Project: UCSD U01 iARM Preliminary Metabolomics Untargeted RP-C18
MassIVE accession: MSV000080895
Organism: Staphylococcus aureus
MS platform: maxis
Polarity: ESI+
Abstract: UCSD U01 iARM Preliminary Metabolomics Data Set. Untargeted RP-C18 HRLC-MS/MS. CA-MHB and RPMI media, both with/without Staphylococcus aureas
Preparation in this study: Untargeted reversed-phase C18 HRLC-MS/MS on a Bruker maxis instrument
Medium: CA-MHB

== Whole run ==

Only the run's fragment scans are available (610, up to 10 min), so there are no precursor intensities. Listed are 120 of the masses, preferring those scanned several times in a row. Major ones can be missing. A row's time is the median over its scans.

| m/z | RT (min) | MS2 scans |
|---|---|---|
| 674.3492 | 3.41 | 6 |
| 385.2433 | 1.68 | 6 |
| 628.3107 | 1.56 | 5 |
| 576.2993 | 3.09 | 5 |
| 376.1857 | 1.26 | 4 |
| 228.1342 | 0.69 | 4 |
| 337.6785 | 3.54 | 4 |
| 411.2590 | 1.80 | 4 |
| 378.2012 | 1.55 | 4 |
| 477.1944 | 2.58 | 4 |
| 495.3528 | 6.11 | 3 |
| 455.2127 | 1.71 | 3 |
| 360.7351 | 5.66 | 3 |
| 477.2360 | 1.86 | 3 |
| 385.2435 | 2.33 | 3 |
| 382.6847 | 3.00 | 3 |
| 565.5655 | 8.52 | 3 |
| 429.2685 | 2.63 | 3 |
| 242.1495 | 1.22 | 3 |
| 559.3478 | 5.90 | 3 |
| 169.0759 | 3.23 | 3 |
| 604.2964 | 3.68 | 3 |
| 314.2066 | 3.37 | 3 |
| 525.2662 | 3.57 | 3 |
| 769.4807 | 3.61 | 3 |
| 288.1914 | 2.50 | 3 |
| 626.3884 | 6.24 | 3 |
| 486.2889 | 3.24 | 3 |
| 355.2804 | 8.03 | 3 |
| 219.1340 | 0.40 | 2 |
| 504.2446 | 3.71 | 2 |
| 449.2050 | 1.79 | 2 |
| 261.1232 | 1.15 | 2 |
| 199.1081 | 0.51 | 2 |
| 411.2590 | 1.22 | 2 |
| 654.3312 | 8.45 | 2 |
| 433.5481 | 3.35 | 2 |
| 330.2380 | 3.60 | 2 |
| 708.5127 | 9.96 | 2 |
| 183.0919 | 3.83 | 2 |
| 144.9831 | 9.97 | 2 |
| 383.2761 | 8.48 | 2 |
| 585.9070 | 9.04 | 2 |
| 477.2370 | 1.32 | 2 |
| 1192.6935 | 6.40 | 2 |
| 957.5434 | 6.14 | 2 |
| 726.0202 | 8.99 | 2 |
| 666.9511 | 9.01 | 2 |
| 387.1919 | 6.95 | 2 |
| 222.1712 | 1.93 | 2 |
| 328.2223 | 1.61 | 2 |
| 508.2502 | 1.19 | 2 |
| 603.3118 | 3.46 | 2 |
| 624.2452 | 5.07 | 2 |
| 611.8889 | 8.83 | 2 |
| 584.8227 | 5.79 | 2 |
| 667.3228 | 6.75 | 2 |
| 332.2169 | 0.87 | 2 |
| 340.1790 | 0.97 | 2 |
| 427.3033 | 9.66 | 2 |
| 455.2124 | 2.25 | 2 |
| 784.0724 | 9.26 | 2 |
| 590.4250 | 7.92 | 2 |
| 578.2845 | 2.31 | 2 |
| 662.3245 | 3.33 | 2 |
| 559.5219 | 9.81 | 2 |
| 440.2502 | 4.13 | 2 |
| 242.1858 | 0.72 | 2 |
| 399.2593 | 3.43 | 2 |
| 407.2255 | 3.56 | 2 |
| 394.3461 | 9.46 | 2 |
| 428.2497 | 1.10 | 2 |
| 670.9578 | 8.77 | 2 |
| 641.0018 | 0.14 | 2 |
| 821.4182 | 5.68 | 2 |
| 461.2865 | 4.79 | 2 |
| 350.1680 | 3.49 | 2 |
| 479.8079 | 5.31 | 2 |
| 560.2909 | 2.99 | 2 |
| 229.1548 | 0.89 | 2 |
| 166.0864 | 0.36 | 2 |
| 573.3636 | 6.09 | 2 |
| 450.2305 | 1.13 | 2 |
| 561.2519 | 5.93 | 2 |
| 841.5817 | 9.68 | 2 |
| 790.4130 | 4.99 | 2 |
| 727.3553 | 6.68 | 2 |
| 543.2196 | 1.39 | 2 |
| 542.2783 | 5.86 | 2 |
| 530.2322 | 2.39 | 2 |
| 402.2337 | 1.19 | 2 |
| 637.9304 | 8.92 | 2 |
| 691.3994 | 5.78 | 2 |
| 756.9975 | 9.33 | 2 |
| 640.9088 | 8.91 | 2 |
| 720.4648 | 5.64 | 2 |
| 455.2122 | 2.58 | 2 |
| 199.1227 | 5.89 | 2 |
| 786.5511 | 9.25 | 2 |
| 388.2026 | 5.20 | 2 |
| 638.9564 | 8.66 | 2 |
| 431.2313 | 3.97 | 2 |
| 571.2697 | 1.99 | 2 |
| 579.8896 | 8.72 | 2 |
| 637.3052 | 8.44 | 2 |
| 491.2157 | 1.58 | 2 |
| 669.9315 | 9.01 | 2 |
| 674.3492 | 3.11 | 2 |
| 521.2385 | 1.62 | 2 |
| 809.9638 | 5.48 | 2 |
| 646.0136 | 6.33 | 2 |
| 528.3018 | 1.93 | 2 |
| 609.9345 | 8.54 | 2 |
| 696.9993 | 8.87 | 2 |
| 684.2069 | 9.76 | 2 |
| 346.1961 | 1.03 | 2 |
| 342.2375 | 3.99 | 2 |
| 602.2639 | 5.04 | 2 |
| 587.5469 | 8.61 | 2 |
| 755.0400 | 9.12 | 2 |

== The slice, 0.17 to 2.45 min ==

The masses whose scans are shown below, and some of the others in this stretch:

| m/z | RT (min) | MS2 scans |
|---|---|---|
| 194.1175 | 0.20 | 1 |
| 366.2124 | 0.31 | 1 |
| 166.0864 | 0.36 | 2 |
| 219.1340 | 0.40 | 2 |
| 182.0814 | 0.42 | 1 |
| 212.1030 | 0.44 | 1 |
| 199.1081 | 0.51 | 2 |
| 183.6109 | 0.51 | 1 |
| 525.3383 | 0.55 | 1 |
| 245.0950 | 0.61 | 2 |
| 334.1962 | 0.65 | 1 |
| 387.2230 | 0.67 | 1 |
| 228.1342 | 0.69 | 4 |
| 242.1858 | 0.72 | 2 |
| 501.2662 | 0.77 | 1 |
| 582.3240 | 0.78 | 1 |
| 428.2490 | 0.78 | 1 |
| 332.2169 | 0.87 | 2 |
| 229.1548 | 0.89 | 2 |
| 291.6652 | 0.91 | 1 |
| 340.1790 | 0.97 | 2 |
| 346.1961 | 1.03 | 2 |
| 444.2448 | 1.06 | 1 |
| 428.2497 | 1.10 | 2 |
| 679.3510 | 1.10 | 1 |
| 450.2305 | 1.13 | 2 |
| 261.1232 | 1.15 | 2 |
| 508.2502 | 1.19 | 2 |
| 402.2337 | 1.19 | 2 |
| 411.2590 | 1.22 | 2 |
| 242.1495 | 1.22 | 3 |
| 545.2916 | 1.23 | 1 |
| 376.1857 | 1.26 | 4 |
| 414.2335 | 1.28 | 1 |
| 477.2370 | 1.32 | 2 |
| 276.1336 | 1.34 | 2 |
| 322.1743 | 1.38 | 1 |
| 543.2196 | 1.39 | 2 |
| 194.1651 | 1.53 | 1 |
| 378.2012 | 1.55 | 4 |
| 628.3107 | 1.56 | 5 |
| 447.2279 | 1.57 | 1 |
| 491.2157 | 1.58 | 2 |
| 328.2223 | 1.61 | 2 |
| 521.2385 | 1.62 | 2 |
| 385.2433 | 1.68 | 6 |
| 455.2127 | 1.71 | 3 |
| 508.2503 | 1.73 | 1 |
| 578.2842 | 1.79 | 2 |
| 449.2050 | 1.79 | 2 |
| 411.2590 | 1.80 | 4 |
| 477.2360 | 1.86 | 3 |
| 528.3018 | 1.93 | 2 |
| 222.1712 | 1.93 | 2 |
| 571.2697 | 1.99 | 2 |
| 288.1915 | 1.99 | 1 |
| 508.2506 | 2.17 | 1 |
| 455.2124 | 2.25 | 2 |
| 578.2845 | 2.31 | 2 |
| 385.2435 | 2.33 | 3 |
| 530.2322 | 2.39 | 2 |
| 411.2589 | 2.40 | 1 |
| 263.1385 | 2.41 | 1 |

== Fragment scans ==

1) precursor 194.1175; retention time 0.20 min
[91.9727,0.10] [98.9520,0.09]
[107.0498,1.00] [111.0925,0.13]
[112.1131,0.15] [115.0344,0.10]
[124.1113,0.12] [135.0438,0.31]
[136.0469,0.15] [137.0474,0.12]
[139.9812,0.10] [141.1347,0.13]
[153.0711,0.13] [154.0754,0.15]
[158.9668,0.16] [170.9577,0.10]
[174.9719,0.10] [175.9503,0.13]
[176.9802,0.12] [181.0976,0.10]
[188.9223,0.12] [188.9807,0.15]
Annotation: Likely formula C11H15NO2 ([M+H]+, ion C11H16NO2+). Confidence 0.83.
Peaks:
- 107.0498 C7H7O+ (loss of C4H9NO)
- 112.1131 C7H14N+ (loss of C4H2O2)
- 124.1113 C8H14N+ (loss of C3H2O2)
- 135.0438 C8H7O2+ (loss of C3H9N)

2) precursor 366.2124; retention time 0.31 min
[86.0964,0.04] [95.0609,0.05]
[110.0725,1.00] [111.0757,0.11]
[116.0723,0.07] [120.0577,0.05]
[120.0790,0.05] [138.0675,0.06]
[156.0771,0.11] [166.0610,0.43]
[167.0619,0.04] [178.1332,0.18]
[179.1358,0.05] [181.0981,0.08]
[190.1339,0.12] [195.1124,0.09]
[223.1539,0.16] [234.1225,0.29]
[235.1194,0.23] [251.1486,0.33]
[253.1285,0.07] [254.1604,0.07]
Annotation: Likely formula C17H27N5O4 ([M+H]+, ion C17H28N5O4+). Confidence 0.97.
Possible structures for C17H27N5O4 [M+H]+ (probability):
- CC(C)CC(N)C(=O)NC(Cc1cnc[nH]1)C(=O)N1CCCC1C(=O)O (47%)
- CCC(C)C(N)C(=O)NC(Cc1cnc[nH]1)C(=O)N1CCCC1C(=O)O (11%)
- none of these (42%)
Peaks:
- 86.0964 C5H12N+
- 95.0609 C5H7N2+
- 110.0725 C5H8N3+
- 116.0723 C5H10NO2+
- 138.0675 C6H8N3O+
- 156.0771 C6H10N3O2+
- 166.0610 C7H8N3O2+
- 178.1332 C10H16N3+
- 181.0981 C9H13N2O2+
- 190.1339 C11H16N3+
- 195.1124 C10H15N2O2+
- 235.1194 C11H15N4O2+
- 251.1486 C12H19N4O2+
- 253.1285 C11H17N4O3+
- 254.1604 C11H20N5O2+

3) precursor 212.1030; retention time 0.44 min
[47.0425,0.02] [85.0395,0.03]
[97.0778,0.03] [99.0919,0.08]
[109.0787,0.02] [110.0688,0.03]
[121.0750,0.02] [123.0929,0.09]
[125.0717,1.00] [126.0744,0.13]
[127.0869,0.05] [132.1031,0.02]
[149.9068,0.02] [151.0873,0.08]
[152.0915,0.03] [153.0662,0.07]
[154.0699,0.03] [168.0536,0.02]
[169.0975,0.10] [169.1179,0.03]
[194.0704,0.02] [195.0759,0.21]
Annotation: Likely formula C9H13N3O3 ([M+H]+, ion C9H14N3O3+). Confidence 0.86. Likely class: Carboxylic acids and derivatives.
Possible structures for C9H13N3O3 [M+H]+ (probability):
- NC(=O)CC1NC(=O)C2CCCN2C1=O (in silico) (6%)
- 2-amino-3-(4,6-dimethyl-2-oxopyrimidin-1-yl)propanoic acid, Cc1cc(C)n(CC(N)C(=O)O)c(=O)n1 (4%)
- none of these (90%)
Peaks:
- 99.0919 C5H11N2+
- 123.0929 C7H11N2+ (loss of C2H3NO3)
- 125.0717 C6H9N2O+ (loss of C3H5NO2)
- 127.0869 C6H11N2O+ (loss of C3H3NO2)
- 151.0873 C8H11N2O+ (loss of CH3NO2)
- 153.0662 C7H9N2O2+ (loss of C2H5NO)
- 169.0975 C8H13N2O2+ (loss of HNCO)
- 195.0759 C9H11N2O3+ (loss of NH3)

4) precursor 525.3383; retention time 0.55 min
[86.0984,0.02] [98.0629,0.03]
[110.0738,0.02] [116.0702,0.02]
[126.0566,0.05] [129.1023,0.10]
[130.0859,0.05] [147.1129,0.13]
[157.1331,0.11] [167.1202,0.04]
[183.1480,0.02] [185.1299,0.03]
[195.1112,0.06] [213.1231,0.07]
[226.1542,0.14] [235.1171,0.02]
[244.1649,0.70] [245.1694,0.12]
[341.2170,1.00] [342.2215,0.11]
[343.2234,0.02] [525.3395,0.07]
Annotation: Likely formula C25H44N6O6 ([M+H]+, ion C25H45N6O6+). Confidence 0.97. Likely class: Polypeptides.
Possible structures for C25H44N6O6 [M+H]+ (probability):
- CCC(C)C(NC(=O)C(C)N)C(=O)N1CCCC1C(=O)N1CCCC1C(=O)NC(CCCCN)C(=O)O (in silico) (15%)
- CC(C)CC(NC(=O)C(C)N)C(=O)N1CCCC1C(=O)N1CCCC1C(=O)NC(CCCCN)C(=O)O (in silico) (9%)
- none of these (76%)
Peaks:
- 126.0566 C6H8NO2+
- 129.1023 C6H13N2O+
- 130.0859 C6H12NO2+
- 147.1129 C6H15N2O2+
- 157.1331 C8H17N2O+
- 213.1231 C10H17N2O3+
- 244.1649 C11H22N3O3+
- 525.3395 C25H45N6O6+ precursor

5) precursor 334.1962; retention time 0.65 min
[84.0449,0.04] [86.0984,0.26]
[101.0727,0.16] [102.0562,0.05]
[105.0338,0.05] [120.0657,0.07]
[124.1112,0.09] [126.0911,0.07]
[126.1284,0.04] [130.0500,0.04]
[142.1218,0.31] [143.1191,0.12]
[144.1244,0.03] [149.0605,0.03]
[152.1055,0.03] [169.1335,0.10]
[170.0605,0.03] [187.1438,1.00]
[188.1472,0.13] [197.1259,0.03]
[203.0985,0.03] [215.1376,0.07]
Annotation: Likely formula C14H27N3O6 ([M+H]+, ion C14H28N3O6+). Confidence 0.97.
Peaks:
- 86.0984 C5H12N+
- 101.0727 C4H9N2O+
- 102.0562 C4H8NO2+
- 105.0338 C7H5O+
- 120.0657 C4H10NO3+
- 124.1112 C8H14N+
- 126.0911 C7H12NO+
- 126.1284 C8H16N+
- 130.0500 C5H8NO3+
- 142.1218 C8H16NO+
- 143.1191 C7H15N2O+
- 169.1335 C9H17N2O+
- 187.1438 C9H19N2O2+
- 215.1376 C10H19N2O3+

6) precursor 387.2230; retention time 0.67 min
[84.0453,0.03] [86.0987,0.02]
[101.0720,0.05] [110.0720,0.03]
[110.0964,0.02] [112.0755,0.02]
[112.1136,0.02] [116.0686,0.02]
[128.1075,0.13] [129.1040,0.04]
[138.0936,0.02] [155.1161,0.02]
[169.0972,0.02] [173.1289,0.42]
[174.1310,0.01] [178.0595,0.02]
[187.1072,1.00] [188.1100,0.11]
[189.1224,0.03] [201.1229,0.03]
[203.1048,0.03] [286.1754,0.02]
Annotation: Likely formula C17H30N4O6 ([M+H]+, ion C17H31N4O6+). Confidence 0.94.
Peaks:
- 101.0720 C4H9N2O+
- 128.1075 C7H14NO+
- 173.1289 C8H17N2O2+
- 187.1072 C8H15N2O3+

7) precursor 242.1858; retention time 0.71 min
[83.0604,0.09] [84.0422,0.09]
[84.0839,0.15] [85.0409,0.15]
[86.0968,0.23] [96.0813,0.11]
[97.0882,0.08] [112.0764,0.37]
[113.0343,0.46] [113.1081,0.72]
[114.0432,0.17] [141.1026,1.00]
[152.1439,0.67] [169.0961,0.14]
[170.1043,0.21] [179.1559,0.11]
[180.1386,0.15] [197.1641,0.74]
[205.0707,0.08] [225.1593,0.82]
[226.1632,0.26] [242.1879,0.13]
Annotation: Likely formula C12H23N3O2 ([M+H]+, ion C12H24N3O2+). Confidence 0.83. Likely class: Carboxylic acids and derivatives.
Possible structures for C12H23N3O2 [M+H]+ (probability):
- 3-(4-aminobutyl)-6-(2-methylpropyl)piperazine-2,5-dione, CC(C)CC1NC(=O)C(CCCCN)NC1=O (27%)
- 3-(4-aminobutyl)-6-[(2S)-butan-2-yl]piperazine-2,5-dione, CCC(C)C1NC(=O)C(CCCCN)NC1=O (in silico) (8%)
- none of these (65%)
Peaks:
- 83.0604 C4H7N2+
- 85.0409 C3H5N2O+
- 86.0968 C5H12N+
- 96.0813 C6H10N+
- 112.0764 C6H10NO+
- 113.0343 C4H5N2O2+
- 113.1081 C6H13N2+
- 141.1026 C7H13N2O+
- 152.1439 C10H18N+ (loss of C2H6N2O2)
- 169.0961 C8H13N2O2+ (loss of C4H11N)
- 179.1559 C11H19N2+ (loss of CH5NO2)
- 180.1386 C11H18NO+ (loss of CH6N2O)
- 197.1641 C11H21N2O+ (loss of CH3NO)
- 225.1593 C12H21N2O2+ (loss of NH3)
- 242.1879 C12H24N3O2+ precursor

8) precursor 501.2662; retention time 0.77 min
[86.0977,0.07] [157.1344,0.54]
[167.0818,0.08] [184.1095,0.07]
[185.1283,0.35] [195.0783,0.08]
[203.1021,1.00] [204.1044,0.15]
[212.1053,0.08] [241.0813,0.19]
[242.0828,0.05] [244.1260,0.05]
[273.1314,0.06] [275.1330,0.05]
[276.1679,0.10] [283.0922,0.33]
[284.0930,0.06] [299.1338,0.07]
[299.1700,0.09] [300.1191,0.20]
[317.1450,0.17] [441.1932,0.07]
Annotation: Likely formula C21H36N6O8 ([M+H]+, ion C21H37N6O8+). Confidence 0.97. Likely class: Polypeptides.
Possible structures for C21H36N6O8 [M+H]+ (probability):
- CC(C)CC(NC(=O)C(C)N)C(=O)NC(CC(N)=O)C(=O)N1CCCC1C(=O)NC(CO)C(=O)O (in silico) (7%)
- CCC(C)C(NC(=O)C(C)N)C(=O)NC(CC(N)=O)C(=O)N1CCCC1C(=O)NC(CO)C(=O)O (in silico) (4%)
- none of these (89%)
Peaks:
- 86.0977 C5H12N+
- 157.1344 C8H17N2O+
- 167.0818 C8H11N2O2+
- 184.1095 C8H14N3O2+
- 185.1283 C9H17N2O2+
- 195.0783 C9H11N2O3+
- 244.1260 C5H18N5O6+
- 276.1679 C10H22N5O4+

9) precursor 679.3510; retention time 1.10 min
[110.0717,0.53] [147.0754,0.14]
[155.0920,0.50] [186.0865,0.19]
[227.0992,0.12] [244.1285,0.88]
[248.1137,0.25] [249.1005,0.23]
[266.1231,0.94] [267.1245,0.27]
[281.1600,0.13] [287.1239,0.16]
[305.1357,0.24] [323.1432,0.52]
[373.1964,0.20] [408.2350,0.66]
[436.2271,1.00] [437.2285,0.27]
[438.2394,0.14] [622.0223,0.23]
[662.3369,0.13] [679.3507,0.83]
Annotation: Likely formula C29H46N10O9 ([M+H]+, ion C29H47N10O9+). Confidence 0.96. Likely class: Polypeptides.
Possible structures for C29H46N10O9 [M+H]+ (probability):
- CC(C)CC(NC(=O)CNC(=O)C(CCC(N)=O)NC(=O)C(N)Cc1cnc[nH]1)C(=O)N1CCCC1C(=O)NC(CCC(N)=O)C(=O)O (46%)
- CCC(C)C(NC(=O)CNC(=O)C(CCC(N)=O)NC(=O)C(N)Cc1cnc[nH]1)C(=O)N1CCCC1C(=O)NC(CCC(N)=O)C(=O)O (in silico) (5%)
- none of these (49%)
Peaks:
- 110.0717 C5H8N3+
- 679.3507 C29H47N10O9+ precursor

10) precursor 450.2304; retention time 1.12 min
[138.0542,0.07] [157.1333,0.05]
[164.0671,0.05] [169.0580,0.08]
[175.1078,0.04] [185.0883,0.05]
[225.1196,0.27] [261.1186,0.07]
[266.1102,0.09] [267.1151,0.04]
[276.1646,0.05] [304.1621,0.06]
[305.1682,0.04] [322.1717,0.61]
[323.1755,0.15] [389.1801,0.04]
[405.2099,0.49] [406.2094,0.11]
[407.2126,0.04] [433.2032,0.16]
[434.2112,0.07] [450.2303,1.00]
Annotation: Likely formula C19H33N5O6 ([M+Na]+, ion C19H33N5NaO6+). Confidence 0.94. Likely class: Polypeptides.
Possible structures for C19H33N5O6 [M+Na]+ (probability):
- CC(C)CC(NC(=O)C(C)N)C(=O)N1CCCC1C(=O)NC(CCC(N)=O)C(=O)O (in silico) (14%)
- CCC(C)C(NC(=O)C(C)N)C(=O)N1CCCC1C(=O)NC(CCC(N)=O)C(=O)O (in silico) (5%)
- none of these (81%)
Peaks:
- 157.1333 C8H17N2O+
- 175.1078 C7H15N2O3+
- 305.1682 C11H26N2NaO6+
- 389.1801 C17H26N4NaO5+ (loss of C2H7NO)
- 405.2099 C18H30N4NaO5+ (loss of CH3NO)
- 433.2032 C19H30N4NaO6+ (loss of NH3)
- 450.2303 C19H33N5NaO6+ precursor

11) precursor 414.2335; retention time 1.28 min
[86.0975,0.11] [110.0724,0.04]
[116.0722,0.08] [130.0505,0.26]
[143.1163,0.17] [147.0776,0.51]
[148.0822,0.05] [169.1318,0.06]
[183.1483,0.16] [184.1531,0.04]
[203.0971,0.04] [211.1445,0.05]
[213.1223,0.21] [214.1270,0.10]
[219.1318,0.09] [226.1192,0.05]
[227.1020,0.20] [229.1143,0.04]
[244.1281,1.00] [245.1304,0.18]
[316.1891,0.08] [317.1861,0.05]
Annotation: Likely formula C18H31N5O6 ([M+H]+, ion C18H32N5O6+). Confidence 0.97. Likely class: Polypeptides.
Possible structures for C18H31N5O6 [M+H]+ (probability):
- CCC(C)C(NC(=O)CN)C(=O)N1CCCC1C(=O)NC(CCC(N)=O)C(=O)O (in silico) (11%)
- CC(C)CC(NC(=O)CN)C(=O)N1CCCC1C(=O)NC(CCC(N)=O)C(=O)O (in silico) (10%)
- none of these (79%)
Peaks:
- 86.0975 C5H12N+
- 110.0724 C5H8N3+
- 116.0722 C5H10NO2+
- 130.0505 C5H8NO3+
- 147.0776 C5H11N2O3+
- 211.1445 C11H19N2O2+
- 226.1192 C10H16N3O3+
- 316.1891 C14H26N3O5+ (loss of C4H6N2O)

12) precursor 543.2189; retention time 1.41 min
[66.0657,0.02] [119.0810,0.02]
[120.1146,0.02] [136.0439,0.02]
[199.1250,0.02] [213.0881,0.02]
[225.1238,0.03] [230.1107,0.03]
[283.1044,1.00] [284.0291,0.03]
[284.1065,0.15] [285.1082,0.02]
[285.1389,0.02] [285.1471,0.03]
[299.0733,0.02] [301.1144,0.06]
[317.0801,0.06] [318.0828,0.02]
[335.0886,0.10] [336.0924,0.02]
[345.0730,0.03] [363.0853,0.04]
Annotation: The ion is C28H32N4NaO6+. Confidence 0.98.

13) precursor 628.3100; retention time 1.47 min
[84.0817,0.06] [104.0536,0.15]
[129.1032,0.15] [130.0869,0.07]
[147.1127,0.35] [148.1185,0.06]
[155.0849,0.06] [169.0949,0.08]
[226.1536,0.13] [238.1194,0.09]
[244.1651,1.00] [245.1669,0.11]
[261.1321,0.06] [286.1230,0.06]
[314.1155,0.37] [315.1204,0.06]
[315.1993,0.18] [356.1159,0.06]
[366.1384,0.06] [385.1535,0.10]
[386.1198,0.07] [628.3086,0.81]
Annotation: Likely formula C27H45N7O8S ([M+H]+, ion C27H46N7O8S+). Confidence 0.92. Likely class: Polypeptides.
Possible structures for C27H45N7O8S [M+H]+ (probability):
- CSCCC(NC(=O)C(C)NC(=O)C1CCC(=O)N1)C(=O)NC(C)C(=O)N1CCCC1C(=O)NC(CCCCN)C(=O)O (in silico) (20%)
- none of these (80%)
Peaks:
- 84.0817 C5H10N+
- 104.0536 C4H10NS+
- 129.1032 C6H13N2O+
- 130.0869 C6H12NO2+
- 147.1127 C6H15N2O2+
- 155.0849 C12H11+
- 238.1194 C11H16N3O3+
- 244.1651 C11H22N3O3+
- 628.3086 C27H46N7O8S+ precursor

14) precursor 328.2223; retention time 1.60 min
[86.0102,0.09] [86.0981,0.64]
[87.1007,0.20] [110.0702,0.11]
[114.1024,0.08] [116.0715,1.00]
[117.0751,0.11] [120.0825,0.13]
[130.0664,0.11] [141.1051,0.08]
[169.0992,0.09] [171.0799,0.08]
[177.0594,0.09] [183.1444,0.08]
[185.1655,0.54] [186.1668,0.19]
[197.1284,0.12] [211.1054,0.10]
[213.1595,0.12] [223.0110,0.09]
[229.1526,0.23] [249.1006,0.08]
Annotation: The ion is C16H30N3O4+. Confidence 0.91.
Possible structures for C16H29N3O4 [M+H]+ (probability):
- Ile-Val-Pro, CCC(C)C(N)C(=O)NC(C(=O)N1CCCC1C(=O)O)C(C)C (19%)
- Val-Ile-Pro, CCC(C)C(NC(=O)C(N)C(C)C)C(=O)N1CCCC1C(=O)O (15%)
- Leu-Val-Pro, CC(C)CC(N)C(=O)NC(C(=O)N1CCCC1C(=O)O)C(C)C (11%)
- Val-Leu-Pro, CC(C)CC(NC(=O)C(N)C(C)C)C(=O)N1CCCC1C(=O)O (10%)
- none of these (45%)
Peaks:
- 86.0981 C5H12N+
- 110.0702 C5H8N3+
- 114.1024 C5H12N3+
- 116.0715 C5H10NO2+
- 120.0825 C8H10N+
- 130.0664 C9H8N+
- 169.0992 C8H13N2O2+
- 185.1655 C10H21N2O+
- 197.1284 C10H17N2O2+
- 213.1595 C11H21N2O2+

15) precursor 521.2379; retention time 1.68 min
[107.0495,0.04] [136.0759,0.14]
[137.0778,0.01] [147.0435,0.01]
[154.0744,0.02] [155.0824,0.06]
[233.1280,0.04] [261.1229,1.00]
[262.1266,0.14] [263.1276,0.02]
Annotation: The ion is C28H33N4O6+. Confidence 1.00.
Peaks:
- 136.0759 C8H10NO+
- 155.0824 C7H11N2O2+

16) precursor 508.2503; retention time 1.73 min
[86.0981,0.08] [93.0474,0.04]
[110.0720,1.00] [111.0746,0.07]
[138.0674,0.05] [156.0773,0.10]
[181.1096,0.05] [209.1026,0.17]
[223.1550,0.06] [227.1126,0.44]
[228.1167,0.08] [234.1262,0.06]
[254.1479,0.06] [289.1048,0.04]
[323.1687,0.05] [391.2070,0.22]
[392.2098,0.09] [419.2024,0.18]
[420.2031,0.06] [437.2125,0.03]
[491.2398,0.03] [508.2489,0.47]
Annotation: Likely formula C22H33N7O7 ([M+H]+, ion C22H34N7O7+). Confidence 0.91. Likely class: Polypeptides.
Possible structures for C22H33N7O7 [M+H]+ (probability):
- CCC(C)C(NC(=O)CNC(=O)C1CCC(=O)N1)C(=O)NC(Cc1cnc[nH]1)C(=O)NC(C)C(=O)O (in silico) (21%)
- none of these (79%)
Peaks:
- 86.0981 C5H12N+
- 110.0720 C5H8N3+
- 138.0674 C6H8N3O+
- 156.0773 C6H10N3O2+
- 254.1479 C7H20N5O5+
- 419.2024 C19H27N6O5+ (loss of C3H7NO2)
- 508.2489 C22H34N7O7+ precursor

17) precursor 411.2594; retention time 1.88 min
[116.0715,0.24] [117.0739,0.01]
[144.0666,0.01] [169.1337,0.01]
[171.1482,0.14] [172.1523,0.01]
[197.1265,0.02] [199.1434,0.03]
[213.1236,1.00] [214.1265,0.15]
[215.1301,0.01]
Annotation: [M+H]+ of C20H34N4O5; probably CC(C)C(N)C(=O)NC(C(=O)N1CCCC1C(=O)N1CCCC1C(=O)O)C(C)C or a near isomer. Confidence 0.78. Likely class: Polypeptides.
Peaks:
- 116.0715 C5H10NO2+
- 171.1482 C9H19N2O+
- 213.1236 C10H17N2O3+

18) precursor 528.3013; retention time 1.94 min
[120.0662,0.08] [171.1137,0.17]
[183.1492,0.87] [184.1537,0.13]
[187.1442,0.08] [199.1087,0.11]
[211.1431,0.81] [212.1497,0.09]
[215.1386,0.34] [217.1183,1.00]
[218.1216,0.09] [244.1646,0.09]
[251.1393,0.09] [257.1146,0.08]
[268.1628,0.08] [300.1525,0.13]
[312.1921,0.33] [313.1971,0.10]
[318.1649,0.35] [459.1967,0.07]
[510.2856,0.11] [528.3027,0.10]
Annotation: Likely formula C24H41N5O8 ([M+H]+, ion C24H42N5O8+). Confidence 0.96. Likely class: Polypeptides.
Possible structures for C24H41N5O8 [M+H]+ (probability):
- CC(C)CC(NC(=O)C1CCCN1)C(=O)NC(C(=O)N1CCCC1C(=O)NC(C(=O)O)C(C)O)C(C)O (in silico) (13%)
- CCC(C)C(NC(=O)C1CCCN1)C(=O)NC(C(=O)N1CCCC1C(=O)NC(C(=O)O)C(C)O)C(C)O (in silico) (5%)
- none of these (82%)
Peaks:
- 120.0662 C4H10NO3+
- 171.1137 C8H15N2O2+
- 183.1492 C10H19N2O+
- 187.1442 C9H19N2O2+
- 199.1087 C9H15N2O3+
- 212.1497 C9H18N5O+
- 215.1386 C10H19N2O3+
- 217.1183 C9H17N2O4+
- 244.1646 C11H22N3O3+
- 251.1393 C13H19N2O3+
- 257.1146 C11H17N2O5+
- 268.1628 C8H22N5O5+
- 300.1525 C8H22N5O7+
- 528.3027 C24H42N5O8+ precursor

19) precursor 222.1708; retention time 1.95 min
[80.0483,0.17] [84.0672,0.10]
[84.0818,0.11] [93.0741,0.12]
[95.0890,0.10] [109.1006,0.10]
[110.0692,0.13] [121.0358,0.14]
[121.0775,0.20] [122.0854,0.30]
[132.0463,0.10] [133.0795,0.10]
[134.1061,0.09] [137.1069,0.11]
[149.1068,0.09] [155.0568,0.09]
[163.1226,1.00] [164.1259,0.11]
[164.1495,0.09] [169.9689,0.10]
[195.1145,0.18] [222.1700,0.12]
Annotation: Likely formula C11H19N5 ([M+H]+, ion C11H20N5+). This scan alone may not settle the call. Confidence 0.93.
Peaks:
- 80.0483 C5H6N+
- 84.0818 C5H10N+
- 109.1006 C8H13+
- 121.0775 C7H9N2+
- 137.1069 C8H13N2+ (loss of C3H7N3)
- 149.1068 C9H13N2+ (loss of C2H7N3)
- 163.1226 C10H15N2+ (loss of CH5N3)
- 222.1700 C11H20N5+ precursor

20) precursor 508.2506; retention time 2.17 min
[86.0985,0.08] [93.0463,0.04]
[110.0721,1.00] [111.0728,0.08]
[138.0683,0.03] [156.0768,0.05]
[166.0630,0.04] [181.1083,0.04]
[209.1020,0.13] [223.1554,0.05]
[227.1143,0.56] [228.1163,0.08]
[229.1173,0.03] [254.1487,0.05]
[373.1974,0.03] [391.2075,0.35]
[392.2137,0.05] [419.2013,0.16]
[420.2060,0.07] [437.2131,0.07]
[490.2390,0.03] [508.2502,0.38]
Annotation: Likely formula C22H33N7O7 ([M+H]+, ion C22H34N7O7+). Confidence 0.92. Likely class: Polypeptides.
Possible structures for C22H33N7O7 [M+H]+ (probability):
- CCC(C)C(NC(=O)CNC(=O)C1CCC(=O)N1)C(=O)NC(Cc1cnc[nH]1)C(=O)NC(C)C(=O)O (in silico) (21%)
- none of these (79%)
Peaks:
- 86.0985 C5H12N+
- 93.0463 C5H5N2+
- 110.0721 C5H8N3+
- 156.0768 C6H10N3O2+
- 419.2013 C19H27N6O5+ (loss of C3H7NO2)
- 437.2131 C19H29N6O6+ (loss of C3H5NO)
- 508.2502 C22H34N7O7+ precursor

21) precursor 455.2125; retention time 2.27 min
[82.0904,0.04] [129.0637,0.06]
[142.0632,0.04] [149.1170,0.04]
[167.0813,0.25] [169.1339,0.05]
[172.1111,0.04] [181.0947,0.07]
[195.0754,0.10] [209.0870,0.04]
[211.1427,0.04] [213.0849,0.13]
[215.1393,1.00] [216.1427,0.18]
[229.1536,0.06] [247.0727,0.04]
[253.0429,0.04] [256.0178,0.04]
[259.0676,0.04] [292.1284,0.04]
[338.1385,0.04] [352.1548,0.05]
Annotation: Likely formula C20H30N4O8 ([M+H]+, ion C20H31N4O8+). This scan alone may not settle the call. Confidence 0.85.
Possible structures for C20H30N4O8 [M+H]+ (probability):
- CC(C)C(NC(=O)C1CCCN1C(=O)C(CCC(=O)O)NC(=O)C1CCC(=O)N1)C(=O)O (in silico) (13%)
- none of these (87%)
Peaks:
- 149.1170 C7H17O3+
- 167.0813 C8H11N2O2+
- 169.1339 C9H17N2O+
- 172.1111 C12H14N+
- 181.0947 C4H13N4O4+
- 195.0754 C9H11N2O3+
- 209.0870 C5H13N4O5+
- 213.0849 C4H13N4O6+
- 215.1393 C10H19N2O3+
- 229.1536 C11H21N2O3+
- 247.0727 C12H11N2O4+
- 259.0676 C8H11N4O6+
- 292.1284 C14H18N3O4+

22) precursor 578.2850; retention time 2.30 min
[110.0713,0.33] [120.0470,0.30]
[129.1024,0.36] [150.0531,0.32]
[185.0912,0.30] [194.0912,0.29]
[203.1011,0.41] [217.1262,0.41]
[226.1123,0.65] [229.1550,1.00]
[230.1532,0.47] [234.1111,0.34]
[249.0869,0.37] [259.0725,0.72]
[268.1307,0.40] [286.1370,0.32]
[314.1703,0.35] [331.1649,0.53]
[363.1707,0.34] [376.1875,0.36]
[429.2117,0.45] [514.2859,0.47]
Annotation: Likely formula C24H43N5O9S ([M+H]+, ion C24H44N5O9S+). This scan alone may not settle the call. Confidence 0.74.
Peaks:
- 110.0713 C5H8N3+
- 129.1024 C6H13N2O+
- 217.1262 C11H21O2S+
- 229.1550 C11H21N2O3+
- 249.0869 C12H13N2O4+
- 363.1707 C14H27N4O5S+

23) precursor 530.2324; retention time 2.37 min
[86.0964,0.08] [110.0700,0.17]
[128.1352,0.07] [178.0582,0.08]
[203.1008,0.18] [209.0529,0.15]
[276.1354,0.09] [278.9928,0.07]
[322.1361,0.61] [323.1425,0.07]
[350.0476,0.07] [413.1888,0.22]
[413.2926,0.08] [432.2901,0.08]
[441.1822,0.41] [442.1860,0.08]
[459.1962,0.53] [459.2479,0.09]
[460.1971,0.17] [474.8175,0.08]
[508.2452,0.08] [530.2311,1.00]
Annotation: Likely formula C22H33N7O7 ([M+Na]+, ion C22H33N7NaO7+). Another ion of the same compound would help confirm this. Confidence 0.78.
Peaks:
- 86.0964 C5H12N+
- 530.2311 C22H33N7NaO7+ precursor

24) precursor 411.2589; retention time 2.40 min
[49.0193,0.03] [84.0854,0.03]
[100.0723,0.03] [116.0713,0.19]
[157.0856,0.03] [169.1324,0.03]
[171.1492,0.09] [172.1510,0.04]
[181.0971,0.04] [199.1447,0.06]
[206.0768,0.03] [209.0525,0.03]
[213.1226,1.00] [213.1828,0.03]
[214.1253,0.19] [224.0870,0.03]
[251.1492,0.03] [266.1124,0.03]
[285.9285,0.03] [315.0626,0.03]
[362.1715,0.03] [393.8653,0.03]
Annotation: [M+H]+ of C20H34N4O5; probably CC(C)C(N)C(=O)NC(C(=O)N1CCCC1C(=O)N1CCCC1C(=O)O)C(C)C or a near isomer. Confidence 0.74.
Peaks:
- 116.0713 C5H10NO2+
- 171.1492 C9H19N2O+
- 181.0971 C9H13N2O2+
- 199.1447 C10H19N2O2+

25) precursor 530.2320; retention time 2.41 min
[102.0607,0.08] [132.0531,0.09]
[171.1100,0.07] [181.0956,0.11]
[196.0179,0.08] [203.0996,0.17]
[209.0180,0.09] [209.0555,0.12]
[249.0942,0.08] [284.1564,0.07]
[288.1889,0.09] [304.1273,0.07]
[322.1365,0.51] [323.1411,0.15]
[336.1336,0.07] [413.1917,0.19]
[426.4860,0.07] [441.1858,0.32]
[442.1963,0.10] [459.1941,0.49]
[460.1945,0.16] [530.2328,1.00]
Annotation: Best ion formula, uncertain: C22H33N7NaO7+. Another ion of the same compound would help confirm this. Confidence 0.59.
Peaks:
- 171.1100 C6H16N2NaO2+
- 530.2328 C22H33N7NaO7+ precursor

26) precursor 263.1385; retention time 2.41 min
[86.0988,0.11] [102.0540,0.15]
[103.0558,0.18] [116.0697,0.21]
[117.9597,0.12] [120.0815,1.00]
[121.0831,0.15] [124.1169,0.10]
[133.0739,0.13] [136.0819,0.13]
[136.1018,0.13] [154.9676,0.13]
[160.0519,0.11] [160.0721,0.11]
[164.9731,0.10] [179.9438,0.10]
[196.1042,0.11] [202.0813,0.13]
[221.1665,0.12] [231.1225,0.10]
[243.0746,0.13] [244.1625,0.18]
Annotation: Likely formula C14H18N2O3 ([M+H]+, ion C14H19N2O3+). Much of the strong signal is not assigned to this ion.

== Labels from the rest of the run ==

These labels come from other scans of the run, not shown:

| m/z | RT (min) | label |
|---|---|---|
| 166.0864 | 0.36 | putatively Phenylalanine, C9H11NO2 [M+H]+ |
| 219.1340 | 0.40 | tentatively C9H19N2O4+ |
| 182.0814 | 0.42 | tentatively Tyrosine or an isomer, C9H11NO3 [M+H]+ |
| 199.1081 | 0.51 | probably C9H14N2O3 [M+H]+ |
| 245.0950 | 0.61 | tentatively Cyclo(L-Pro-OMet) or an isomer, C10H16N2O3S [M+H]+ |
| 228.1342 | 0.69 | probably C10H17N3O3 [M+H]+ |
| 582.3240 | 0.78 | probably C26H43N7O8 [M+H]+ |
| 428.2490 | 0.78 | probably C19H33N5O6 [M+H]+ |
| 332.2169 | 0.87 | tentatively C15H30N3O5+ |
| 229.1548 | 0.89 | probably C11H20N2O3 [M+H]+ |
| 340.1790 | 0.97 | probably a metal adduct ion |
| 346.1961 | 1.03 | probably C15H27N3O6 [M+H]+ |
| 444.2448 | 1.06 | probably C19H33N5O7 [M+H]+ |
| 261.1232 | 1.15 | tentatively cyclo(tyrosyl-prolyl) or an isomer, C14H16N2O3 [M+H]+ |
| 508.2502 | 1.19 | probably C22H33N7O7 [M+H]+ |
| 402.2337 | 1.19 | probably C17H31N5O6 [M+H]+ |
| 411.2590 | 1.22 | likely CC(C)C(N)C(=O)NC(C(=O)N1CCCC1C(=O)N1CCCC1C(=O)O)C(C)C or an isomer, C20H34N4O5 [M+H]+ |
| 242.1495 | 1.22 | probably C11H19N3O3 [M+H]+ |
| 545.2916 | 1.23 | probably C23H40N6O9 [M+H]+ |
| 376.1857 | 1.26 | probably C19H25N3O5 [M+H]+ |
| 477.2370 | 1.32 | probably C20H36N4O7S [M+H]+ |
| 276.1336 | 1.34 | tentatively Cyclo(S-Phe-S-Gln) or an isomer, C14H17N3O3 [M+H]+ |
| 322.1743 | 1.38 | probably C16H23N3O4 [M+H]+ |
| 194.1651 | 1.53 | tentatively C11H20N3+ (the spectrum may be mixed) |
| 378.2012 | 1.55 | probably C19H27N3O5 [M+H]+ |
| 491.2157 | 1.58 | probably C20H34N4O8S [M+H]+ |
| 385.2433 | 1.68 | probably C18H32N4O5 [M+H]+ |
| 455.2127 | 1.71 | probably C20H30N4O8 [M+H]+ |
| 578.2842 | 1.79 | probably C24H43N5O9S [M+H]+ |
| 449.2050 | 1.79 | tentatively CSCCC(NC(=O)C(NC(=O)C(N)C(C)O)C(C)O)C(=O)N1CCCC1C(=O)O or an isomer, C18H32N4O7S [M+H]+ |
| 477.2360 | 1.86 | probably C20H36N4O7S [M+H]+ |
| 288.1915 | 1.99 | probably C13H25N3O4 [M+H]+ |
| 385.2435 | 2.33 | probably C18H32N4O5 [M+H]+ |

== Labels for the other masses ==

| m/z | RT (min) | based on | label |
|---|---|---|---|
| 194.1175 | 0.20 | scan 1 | probably C11H15NO2 [M+H]+ |
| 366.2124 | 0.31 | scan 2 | probably C17H27N5O4 [M+H]+ |
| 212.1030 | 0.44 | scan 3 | probably C9H13N3O3 [M+H]+ |
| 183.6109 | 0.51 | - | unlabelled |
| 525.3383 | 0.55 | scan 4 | probably C25H44N6O6 [M+H]+ |
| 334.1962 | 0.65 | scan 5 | probably C14H27N3O6 [M+H]+ |
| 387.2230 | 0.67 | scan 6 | probably C17H30N4O6 [M+H]+ |
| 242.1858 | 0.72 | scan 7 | probably C12H23N3O2 [M+H]+ |
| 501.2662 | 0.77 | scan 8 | probably C21H36N6O8 [M+H]+ |
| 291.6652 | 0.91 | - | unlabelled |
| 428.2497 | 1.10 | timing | probably [M+H]+ of the molecule that gives 450.2305 (C19H33N5O6) |
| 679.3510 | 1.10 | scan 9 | probably C29H46N10O9 [M+H]+ |
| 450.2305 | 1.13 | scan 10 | probably C19H33N5O6 [M+Na]+ |
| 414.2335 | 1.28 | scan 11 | probably C18H31N5O6 [M+H]+ |
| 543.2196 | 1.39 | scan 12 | C28H32N4NaO6+ |
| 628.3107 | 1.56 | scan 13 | probably C27H45N7O8S [M+H]+ |
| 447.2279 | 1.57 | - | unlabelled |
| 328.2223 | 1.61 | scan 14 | C16H30N3O4+ |
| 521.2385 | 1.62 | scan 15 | C28H33N4O6+ |
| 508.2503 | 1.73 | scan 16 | probably C22H33N7O7 [M+H]+ |
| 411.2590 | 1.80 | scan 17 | likely CC(C)C(N)C(=O)NC(C(=O)N1CCCC1C(=O)N1CCCC1C(=O)O)C(C)C or an isomer, C20H34N4O5 [M+H]+ |
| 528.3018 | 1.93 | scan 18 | probably C24H41N5O8 [M+H]+ |
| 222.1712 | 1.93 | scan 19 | probably C11H19N5 [M+H]+ |
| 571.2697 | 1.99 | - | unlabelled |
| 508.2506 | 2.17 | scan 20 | probably C22H33N7O7 [M+H]+ |
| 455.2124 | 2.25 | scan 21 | probably C20H30N4O8 [M+H]+ |
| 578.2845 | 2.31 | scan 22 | probably C24H43N5O9S [M+H]+ |
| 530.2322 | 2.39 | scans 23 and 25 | probably C22H33N7O7 [M+Na]+ |
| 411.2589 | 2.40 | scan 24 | likely CC(C)C(N)C(=O)NC(C(=O)N1CCCC1C(=O)N1CCCC1C(=O)O)C(C)C or an isomer, C20H34N4O5 [M+H]+ |
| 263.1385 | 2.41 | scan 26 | probably C14H18N2O3 [M+H]+ (the spectrum may be mixed) |

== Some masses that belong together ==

- At 1.13 min, 2 masses probably come from one molecule, C19H33N5O6: 450.2305 [M+Na]+ and 428.2497 [M+H]+.